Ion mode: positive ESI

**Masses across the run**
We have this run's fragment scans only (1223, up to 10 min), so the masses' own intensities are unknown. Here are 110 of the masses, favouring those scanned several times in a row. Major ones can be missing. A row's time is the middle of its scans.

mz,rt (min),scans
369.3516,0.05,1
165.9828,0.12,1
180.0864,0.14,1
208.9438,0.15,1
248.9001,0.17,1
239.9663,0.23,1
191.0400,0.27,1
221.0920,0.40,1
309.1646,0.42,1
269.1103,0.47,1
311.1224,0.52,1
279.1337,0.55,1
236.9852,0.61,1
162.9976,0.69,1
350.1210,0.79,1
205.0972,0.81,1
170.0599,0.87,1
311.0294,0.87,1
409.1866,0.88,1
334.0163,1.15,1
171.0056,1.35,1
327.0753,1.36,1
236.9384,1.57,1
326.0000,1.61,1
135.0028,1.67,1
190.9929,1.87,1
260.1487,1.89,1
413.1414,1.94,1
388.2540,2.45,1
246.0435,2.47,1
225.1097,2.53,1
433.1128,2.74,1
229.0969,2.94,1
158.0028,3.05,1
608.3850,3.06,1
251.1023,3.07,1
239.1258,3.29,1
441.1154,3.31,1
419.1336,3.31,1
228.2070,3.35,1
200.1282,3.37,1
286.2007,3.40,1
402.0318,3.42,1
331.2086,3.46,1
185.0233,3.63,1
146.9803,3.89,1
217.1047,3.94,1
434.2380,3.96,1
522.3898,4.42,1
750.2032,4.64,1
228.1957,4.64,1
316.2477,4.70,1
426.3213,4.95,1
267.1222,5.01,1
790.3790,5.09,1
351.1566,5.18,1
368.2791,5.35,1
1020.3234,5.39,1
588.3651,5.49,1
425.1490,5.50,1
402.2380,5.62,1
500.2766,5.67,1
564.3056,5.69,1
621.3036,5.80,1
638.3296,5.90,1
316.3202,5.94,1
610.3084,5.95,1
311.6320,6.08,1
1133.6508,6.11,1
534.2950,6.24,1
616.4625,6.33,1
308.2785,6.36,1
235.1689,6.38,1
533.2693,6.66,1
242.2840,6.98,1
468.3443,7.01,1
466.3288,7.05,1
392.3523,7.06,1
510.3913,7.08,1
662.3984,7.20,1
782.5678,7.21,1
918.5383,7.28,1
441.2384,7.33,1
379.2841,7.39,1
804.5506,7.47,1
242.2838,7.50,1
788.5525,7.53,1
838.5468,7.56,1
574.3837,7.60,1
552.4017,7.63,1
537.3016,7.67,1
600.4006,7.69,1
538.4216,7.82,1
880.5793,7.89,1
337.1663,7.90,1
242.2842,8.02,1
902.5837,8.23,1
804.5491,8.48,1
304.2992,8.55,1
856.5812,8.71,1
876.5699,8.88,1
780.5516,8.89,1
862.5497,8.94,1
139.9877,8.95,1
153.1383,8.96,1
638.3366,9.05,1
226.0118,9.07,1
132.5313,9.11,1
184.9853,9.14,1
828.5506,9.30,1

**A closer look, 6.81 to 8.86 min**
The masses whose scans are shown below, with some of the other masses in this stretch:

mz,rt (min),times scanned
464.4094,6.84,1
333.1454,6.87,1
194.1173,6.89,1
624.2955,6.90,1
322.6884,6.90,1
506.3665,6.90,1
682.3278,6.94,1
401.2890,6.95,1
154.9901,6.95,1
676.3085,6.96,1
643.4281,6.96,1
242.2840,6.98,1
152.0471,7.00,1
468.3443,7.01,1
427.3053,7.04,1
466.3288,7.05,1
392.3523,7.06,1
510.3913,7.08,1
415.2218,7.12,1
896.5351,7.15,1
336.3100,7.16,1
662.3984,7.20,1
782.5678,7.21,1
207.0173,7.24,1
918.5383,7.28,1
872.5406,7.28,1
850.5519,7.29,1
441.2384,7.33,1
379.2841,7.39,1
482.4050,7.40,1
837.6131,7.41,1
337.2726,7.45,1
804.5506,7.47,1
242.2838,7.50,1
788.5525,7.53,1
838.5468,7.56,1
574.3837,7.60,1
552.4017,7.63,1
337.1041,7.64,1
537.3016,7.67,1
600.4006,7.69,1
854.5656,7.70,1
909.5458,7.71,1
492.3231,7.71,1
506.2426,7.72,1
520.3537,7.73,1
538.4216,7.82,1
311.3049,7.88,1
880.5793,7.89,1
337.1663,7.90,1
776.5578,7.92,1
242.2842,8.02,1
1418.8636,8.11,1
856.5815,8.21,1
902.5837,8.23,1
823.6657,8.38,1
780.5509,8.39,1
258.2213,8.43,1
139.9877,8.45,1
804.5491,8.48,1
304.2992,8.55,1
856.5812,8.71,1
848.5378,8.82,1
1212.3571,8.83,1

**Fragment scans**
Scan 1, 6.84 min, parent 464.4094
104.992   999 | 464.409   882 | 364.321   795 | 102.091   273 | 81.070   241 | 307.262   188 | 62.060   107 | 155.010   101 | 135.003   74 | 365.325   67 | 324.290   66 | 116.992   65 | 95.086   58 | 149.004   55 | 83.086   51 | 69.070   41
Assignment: C29H54NO3+; most likely C29H53NO3 as [M+H]+. No structure assigned. A better scan would help confirm this.
Fragment ions:
  464.409: precursor
  364.321: C23H42NO2+
  324.290: C20H38NO2+
  307.262: C20H35O2+
  102.091: C5H12NO+
  95.086: C7H11+
  83.086: C6H11+
  81.070: C6H9+
  69.070: C5H9+
  62.060: C2H8NO+
Chance of each structure for C29H53NO3 [M+H]+:
  CCCCCC=CCC=CCCCCCCCC(=O)OCCN1C(C)(C)CC(O)CC1(C)C (in silico) (0.15)
  something else (0.85)

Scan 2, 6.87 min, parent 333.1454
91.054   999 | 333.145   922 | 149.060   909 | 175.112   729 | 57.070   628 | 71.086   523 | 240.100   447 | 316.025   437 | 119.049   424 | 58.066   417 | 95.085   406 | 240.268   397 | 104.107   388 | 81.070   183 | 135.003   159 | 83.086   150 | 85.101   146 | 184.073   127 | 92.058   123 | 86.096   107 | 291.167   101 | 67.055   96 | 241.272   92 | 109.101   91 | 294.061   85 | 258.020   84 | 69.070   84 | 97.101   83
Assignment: Low-mass fragments fit 109.101 C8H13+, 104.107 C5H14NO+, 97.101 C7H13+, 95.085 C7H11+, 91.054 C7H7+, 86.096 C5H12N+, 85.101 C6H13+, 83.086 C6H11+, 81.070 C6H9+, 71.086 C5H11+, 69.070 C5H9+, 67.055 C5H7+, 58.066 C3H8N+, 57.070 C4H9+. Commonly read as 104.107 (choline), 91.054 (benzyl or tropylium), though other structures fit. Tentative formulas, best first: C17H21N2O5+, score 0.12. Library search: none.

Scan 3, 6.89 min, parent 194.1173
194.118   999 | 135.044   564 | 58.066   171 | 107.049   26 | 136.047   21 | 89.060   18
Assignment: Tentatively (4-carboxyphenyl)methyl-trimethylazanium, C[N+](C)(C)Cc1ccc(C(=O)O)cc1 (C11H16NO2, [M]+).
Fragment ions:
  194.118: precursor
  135.044: C8H7O2+ (loss of C3H9N)
  107.049: C7H7O+ (loss of C4H9NO)
  58.066: C3H8N+
Chance of each structure for C11H16NO2 [M]+:
  (4-carboxyphenyl)methyl-trimethylazanium, C[N+](C)(C)Cc1ccc(C(=O)O)cc1 (0.58)
  (3-carboxyphenyl)methyl-trimethylazanium, C[N+](C)(C)Cc1cccc(C(=O)O)c1 (0.06)
  something else (0.36)

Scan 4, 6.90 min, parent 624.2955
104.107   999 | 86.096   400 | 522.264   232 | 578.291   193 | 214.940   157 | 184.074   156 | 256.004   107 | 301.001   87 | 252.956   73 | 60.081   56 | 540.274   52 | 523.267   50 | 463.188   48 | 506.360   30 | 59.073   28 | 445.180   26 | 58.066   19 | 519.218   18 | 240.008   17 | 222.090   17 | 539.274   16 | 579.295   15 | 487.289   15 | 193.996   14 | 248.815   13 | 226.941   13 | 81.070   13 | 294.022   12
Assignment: Losses from the precursor: CH2O2 to 578.291. Low-mass fragments fit 104.107 C5H14NO+, 86.096 C5H12N+, 60.081 C3H10N+. Commonly read as 104.107 (choline), though other structures fit. No formula scored well. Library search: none.

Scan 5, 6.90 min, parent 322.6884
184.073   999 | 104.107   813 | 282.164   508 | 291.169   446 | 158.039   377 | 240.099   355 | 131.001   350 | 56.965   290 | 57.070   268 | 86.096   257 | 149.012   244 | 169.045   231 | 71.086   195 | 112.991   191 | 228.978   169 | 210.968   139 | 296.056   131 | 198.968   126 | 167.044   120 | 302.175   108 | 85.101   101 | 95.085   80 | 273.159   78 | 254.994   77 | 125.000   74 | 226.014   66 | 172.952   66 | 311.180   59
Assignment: Low-mass fragments fit 104.107 C5H14NO+, 95.085 C7H11+, 86.096 C5H12N+, 85.101 C6H13+, 71.086 C5H11+, 57.070 C4H9+. Commonly read as 104.107 (choline), though other structures fit. No formula scored well. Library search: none.

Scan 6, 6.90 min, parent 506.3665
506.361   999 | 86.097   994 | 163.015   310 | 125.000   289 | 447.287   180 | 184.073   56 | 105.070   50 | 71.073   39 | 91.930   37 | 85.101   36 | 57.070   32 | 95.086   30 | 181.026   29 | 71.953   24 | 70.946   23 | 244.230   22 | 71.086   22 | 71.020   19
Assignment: Low-mass fragments fit 105.070 C8H9+, 86.097 C5H12N+. No formula scored well. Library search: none.

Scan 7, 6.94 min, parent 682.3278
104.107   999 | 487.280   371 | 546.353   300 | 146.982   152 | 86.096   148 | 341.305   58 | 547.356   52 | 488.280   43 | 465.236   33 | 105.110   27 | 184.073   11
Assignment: Low-mass fragments fit 104.107 C5H14NO+, 86.096 C5H12N+. Commonly read as 104.107 (choline), though other structures fit. No formula scored well. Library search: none.

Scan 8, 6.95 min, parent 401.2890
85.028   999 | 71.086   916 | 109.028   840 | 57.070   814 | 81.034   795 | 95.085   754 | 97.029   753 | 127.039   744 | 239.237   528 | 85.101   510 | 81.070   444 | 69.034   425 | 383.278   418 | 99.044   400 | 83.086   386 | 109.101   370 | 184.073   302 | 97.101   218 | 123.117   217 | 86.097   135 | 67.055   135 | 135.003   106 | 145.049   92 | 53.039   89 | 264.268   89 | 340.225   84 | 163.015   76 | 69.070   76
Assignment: Losses from the precursor: H2O to 383.278, C6H10O5 to 239.237. Low-mass fragments fit 145.049 C6H9O4+, 127.039 C6H7O3+, 123.117 C9H15+, 109.101 C8H13+, 109.028 C6H5O2+, 97.101 C7H13+, 97.029 C5H5O2+, 95.085 C7H11+, 86.097 C5H12N+, 85.101 C6H13+, 85.028 C4H5O2+, 83.086 C6H11+, 81.070 C6H9+, 81.034 C5H5O+, 71.086 C5H11+, 69.070 C5H9+, 69.034 C4H5O+, 67.055 C5H7+, 57.070 C4H9+, 53.039 C4H5+. No formula scored well. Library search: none.

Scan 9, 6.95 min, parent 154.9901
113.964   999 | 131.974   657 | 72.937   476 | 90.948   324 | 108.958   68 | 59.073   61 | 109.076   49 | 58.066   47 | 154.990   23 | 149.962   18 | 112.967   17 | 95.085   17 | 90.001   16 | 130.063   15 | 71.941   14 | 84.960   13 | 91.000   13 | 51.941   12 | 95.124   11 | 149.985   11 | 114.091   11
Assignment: Likely inorganic or metal-containing ion.

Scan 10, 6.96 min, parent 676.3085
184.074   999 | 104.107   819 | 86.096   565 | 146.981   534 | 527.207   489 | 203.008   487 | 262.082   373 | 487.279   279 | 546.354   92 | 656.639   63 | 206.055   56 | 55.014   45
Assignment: Low-mass fragments fit 104.107 C5H14NO+, 86.096 C5H12N+. Commonly read as 104.107 (choline), though other structures fit. No formula scored well. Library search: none.

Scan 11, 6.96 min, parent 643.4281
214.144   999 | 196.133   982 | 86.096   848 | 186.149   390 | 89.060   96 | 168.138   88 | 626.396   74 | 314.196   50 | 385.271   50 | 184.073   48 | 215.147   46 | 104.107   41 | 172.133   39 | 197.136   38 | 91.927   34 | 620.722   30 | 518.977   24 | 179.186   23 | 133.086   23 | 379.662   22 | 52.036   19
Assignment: [M+NH4]+ of C32H55N3O9; a weak lead is CCC1OC(=O)C(C(C)C)N(C)C(=O)C(C(C)C)OC(=O)C(C(C)C)N(C)C(=O)C(C(C)C)OC(=O)C(C(C)C)N(C)C1=O or something close to it. Class: Peptidomimetics.
Fragment ions:
  385.271: C20H37N2O5+
  314.196: C16H28NO5+
  214.144: C11H20NO3+
  196.133: C11H18NO2+
  186.149: C10H20NO2+
  168.138: C10H18NO+
  104.107: C5H14NO+
  86.096: C5H12N+
Chance of each structure for C32H55N3O9 [M+NH4]+:
  CCC1OC(=O)C(C(C)C)N(C)C(=O)C(C(C)C)OC(=O)C(C(C)C)N(C)C(=O)C(C(C)C)OC(=O)C(C(C)C)N(C)C1=O (0.20)
  enniatin B2, CC(C)C1NC(=O)C(C(C)C)OC(=O)C(C(C)C)N(C)C(=O)C(C(C)C)OC(=O)C(C(C)C)N(C)C(=O)C(C(C)C)OC1=O (0.16)
  enniatin K1, CCC1C(=O)OC(C(C)C)C(=O)N(C)C(C(C)C)C(=O)OC(C(C)C)C(=O)N(C)C(C(C)C)C(=O)OC(C(C)C)C(=O)N1C (0.10)
  something else (0.54)

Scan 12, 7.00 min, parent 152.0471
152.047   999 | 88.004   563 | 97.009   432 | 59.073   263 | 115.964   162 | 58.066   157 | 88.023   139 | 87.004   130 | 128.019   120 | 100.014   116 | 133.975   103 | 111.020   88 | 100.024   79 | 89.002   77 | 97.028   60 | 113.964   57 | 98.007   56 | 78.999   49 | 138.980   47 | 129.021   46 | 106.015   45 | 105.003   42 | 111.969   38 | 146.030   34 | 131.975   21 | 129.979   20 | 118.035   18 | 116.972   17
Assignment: Low-mass fragments fit 97.028 C5H5O2+, 58.066 C3H8N+. No formula scored well. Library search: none.

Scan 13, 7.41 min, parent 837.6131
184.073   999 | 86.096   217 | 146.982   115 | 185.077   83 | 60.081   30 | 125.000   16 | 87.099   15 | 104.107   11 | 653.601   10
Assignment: Ion formula probably C47H86N2O8P+.
Fragment ions:
  184.073: C5H15NO4P+
  86.096: C5H12N+

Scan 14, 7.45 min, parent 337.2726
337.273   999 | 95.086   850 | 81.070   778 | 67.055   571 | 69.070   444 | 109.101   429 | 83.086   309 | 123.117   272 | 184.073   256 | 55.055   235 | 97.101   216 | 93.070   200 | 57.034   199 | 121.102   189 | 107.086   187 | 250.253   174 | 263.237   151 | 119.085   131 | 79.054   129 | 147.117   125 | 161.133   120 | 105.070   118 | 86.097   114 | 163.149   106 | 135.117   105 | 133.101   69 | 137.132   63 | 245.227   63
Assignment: Low-mass fragments fit 161.133 C12H17+, 147.117 C11H15+, 137.132 C10H17+, 135.117 C10H15+, 133.101 C10H13+, 123.117 C9H15+, 121.102 C9H13+, 119.085 C9H11+, 109.101 C8H13+, 107.086 C8H11+, 105.070 C8H9+, 97.101 C7H13+, 95.086 C7H11+, 93.070 C7H9+, 86.097 C5H12N+, 83.086 C6H11+, 81.070 C6H9+, 79.054 C6H7+, 69.070 C5H9+, 67.055 C5H7+, 57.034 C3H5O+, 55.055 C4H7+. No formula scored well. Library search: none.

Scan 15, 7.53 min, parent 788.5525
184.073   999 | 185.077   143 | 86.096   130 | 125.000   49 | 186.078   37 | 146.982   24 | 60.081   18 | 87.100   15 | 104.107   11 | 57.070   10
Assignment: Ion formula probably C44H80NNaO7P+. A better scan would help confirm this.
Fragment ions:
  86.096: C5H12N+

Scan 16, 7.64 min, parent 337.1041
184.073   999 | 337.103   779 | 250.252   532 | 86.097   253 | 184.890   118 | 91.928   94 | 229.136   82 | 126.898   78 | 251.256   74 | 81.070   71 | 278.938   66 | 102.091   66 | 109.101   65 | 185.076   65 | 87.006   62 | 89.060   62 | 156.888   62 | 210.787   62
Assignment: Low-mass fragments fit 109.101 C8H13+, 89.060 C4H9O2+, 86.097 C5H12N+, 81.070 C6H9+. No formula scored well. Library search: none.

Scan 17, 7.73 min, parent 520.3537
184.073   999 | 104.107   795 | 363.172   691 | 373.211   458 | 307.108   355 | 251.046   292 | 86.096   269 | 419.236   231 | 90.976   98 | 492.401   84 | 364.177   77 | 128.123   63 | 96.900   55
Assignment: Low-mass fragments fit 104.107 C5H14NO+, 86.096 C5H12N+. Commonly read as 104.107 (choline), though other structures fit. No formula scored well. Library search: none.

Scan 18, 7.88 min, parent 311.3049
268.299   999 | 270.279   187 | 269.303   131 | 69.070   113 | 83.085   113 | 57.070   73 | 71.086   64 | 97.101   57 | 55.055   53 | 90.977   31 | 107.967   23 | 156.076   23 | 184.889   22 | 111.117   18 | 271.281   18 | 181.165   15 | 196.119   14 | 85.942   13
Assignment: C19H39N2O+; most likely C19H38N2O as [M+H]+. No structure assigned. A better scan would help confirm this.
Fragment ions:
  270.279: C17H36NO+ (loss of C2H3N)
  268.299: C18H38N+ (loss of HNCO)
  97.101: C7H13+
  83.085: C6H11+
  71.086: C5H11+
  69.070: C5H9+
  57.070: C4H9+
  55.055: C4H7+
Chance of each structure for C19H38N2O [M+H]+:
  [(Z)-octadec-9-enyl]urea, CCCCCCCCC=CCCCCCCCCNC(N)=O (0.42)
  something else (0.58)

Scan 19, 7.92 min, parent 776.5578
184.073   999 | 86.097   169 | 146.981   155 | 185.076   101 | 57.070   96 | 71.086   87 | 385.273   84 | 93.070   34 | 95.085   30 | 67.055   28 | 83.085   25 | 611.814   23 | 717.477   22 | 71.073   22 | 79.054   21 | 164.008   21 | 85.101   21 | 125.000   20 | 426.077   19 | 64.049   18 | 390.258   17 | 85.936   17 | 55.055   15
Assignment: Ion formula probably C45H79NO7P+.
Fragment ions:
  385.273: C25H37O3+
  184.073: C5H15NO4P+
  86.097: C5H12N+
  71.086: C5H11+
  57.070: C4H9+

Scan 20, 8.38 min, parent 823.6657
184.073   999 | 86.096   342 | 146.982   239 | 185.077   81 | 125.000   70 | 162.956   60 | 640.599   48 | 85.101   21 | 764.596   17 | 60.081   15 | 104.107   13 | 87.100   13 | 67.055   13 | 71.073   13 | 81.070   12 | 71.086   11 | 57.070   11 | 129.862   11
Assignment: Ion formula probably C46H93N2NaO6P+.
Fragment ions:
  640.599: C41H79NNaO2+
  146.982: C2H5NaO4P+
  86.096: C5H12N+

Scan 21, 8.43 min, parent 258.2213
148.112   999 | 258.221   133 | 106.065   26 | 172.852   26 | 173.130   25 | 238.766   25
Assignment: C18H28N+; most likely C18H27N as [M+H]+. No structure assigned.
Fragment ions:
  258.221: precursor
  148.112: C10H14N+

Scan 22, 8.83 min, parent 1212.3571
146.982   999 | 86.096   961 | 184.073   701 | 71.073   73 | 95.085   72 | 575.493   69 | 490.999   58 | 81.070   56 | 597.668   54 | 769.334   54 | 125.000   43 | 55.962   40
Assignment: Low-mass fragments fit 95.085 C7H11+, 86.096 C5H12N+, 81.070 C6H9+. No formula scored well. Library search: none.

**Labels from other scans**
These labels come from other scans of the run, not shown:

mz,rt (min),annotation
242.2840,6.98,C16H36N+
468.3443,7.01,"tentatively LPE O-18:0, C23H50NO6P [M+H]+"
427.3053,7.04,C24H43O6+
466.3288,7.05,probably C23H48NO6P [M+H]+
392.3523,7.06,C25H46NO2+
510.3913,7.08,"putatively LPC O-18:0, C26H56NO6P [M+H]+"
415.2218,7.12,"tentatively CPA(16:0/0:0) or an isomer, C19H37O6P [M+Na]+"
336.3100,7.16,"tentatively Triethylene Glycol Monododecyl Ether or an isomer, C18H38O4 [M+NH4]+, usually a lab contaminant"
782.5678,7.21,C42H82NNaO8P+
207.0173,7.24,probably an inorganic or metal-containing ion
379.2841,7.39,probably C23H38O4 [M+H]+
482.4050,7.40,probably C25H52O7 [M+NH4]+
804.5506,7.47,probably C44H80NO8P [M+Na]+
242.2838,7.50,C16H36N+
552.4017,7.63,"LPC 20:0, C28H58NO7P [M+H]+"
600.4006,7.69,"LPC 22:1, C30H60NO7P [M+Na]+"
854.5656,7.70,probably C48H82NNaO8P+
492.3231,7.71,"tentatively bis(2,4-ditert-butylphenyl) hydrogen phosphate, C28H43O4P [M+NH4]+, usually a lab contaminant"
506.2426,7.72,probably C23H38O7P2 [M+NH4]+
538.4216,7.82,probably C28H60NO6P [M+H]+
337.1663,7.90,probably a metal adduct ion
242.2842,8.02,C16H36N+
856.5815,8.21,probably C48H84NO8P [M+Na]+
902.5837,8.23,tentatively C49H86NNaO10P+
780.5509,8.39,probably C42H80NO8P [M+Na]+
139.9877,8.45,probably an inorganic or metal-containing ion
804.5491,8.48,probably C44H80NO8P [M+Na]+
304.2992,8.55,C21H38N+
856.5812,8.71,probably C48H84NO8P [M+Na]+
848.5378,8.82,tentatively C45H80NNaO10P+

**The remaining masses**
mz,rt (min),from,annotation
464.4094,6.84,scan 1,probably C29H53NO3 [M+H]+
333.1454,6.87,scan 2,unlabelled
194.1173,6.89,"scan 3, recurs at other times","tentatively (4-carboxyphenyl)methyl-trimethylazanium, C11H16NO2 [M]+, usually a lab contaminant (perhaps background, or a peak's tail)"
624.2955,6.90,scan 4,unlabelled
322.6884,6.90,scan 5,unlabelled
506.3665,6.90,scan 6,unlabelled
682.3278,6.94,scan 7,unlabelled
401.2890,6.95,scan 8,unlabelled
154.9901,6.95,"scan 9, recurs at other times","probably an inorganic or metal-containing ion (perhaps background, or a peak's tail)"
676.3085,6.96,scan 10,unlabelled
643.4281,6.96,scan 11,"tentatively CCC1OC(=O)C(C(C)C)N(C)C(=O)C(C(C)C)OC(=O)C(C(C)C)N(C)C(=O)C(C(C)C)OC(=O)C(C(C)C)N(C)C1=O or an isomer, C32H55N3O9 [M+NH4]+"
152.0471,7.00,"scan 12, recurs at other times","unlabelled (perhaps background, or a peak's tail)"
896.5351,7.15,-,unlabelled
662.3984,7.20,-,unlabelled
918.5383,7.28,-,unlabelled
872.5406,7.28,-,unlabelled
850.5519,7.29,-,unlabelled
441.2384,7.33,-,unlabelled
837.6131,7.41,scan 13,tentatively C47H86N2O8P+
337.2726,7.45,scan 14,unlabelled
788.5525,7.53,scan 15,tentatively C44H80NNaO7P+
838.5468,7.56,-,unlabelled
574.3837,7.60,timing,probably [M+Na]+ of the molecule that gives 552.4017 (LPC 20:0)
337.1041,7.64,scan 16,unlabelled
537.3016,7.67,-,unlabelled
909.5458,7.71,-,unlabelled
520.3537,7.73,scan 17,unlabelled
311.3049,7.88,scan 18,probably C19H38N2O [M+H]+
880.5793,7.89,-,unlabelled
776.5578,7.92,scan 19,tentatively C45H79NO7P+
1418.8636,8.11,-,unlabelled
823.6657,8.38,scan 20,tentatively C46H93N2NaO6P+
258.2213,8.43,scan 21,probably C18H27N [M+H]+
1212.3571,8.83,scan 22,unlabelled

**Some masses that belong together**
- At 7.63 min, 2 masses probably come from one molecule, LPC 20:0 (C28H58NO7P): 552.4017 [M+H]+ and 574.3837 [M+Na]+.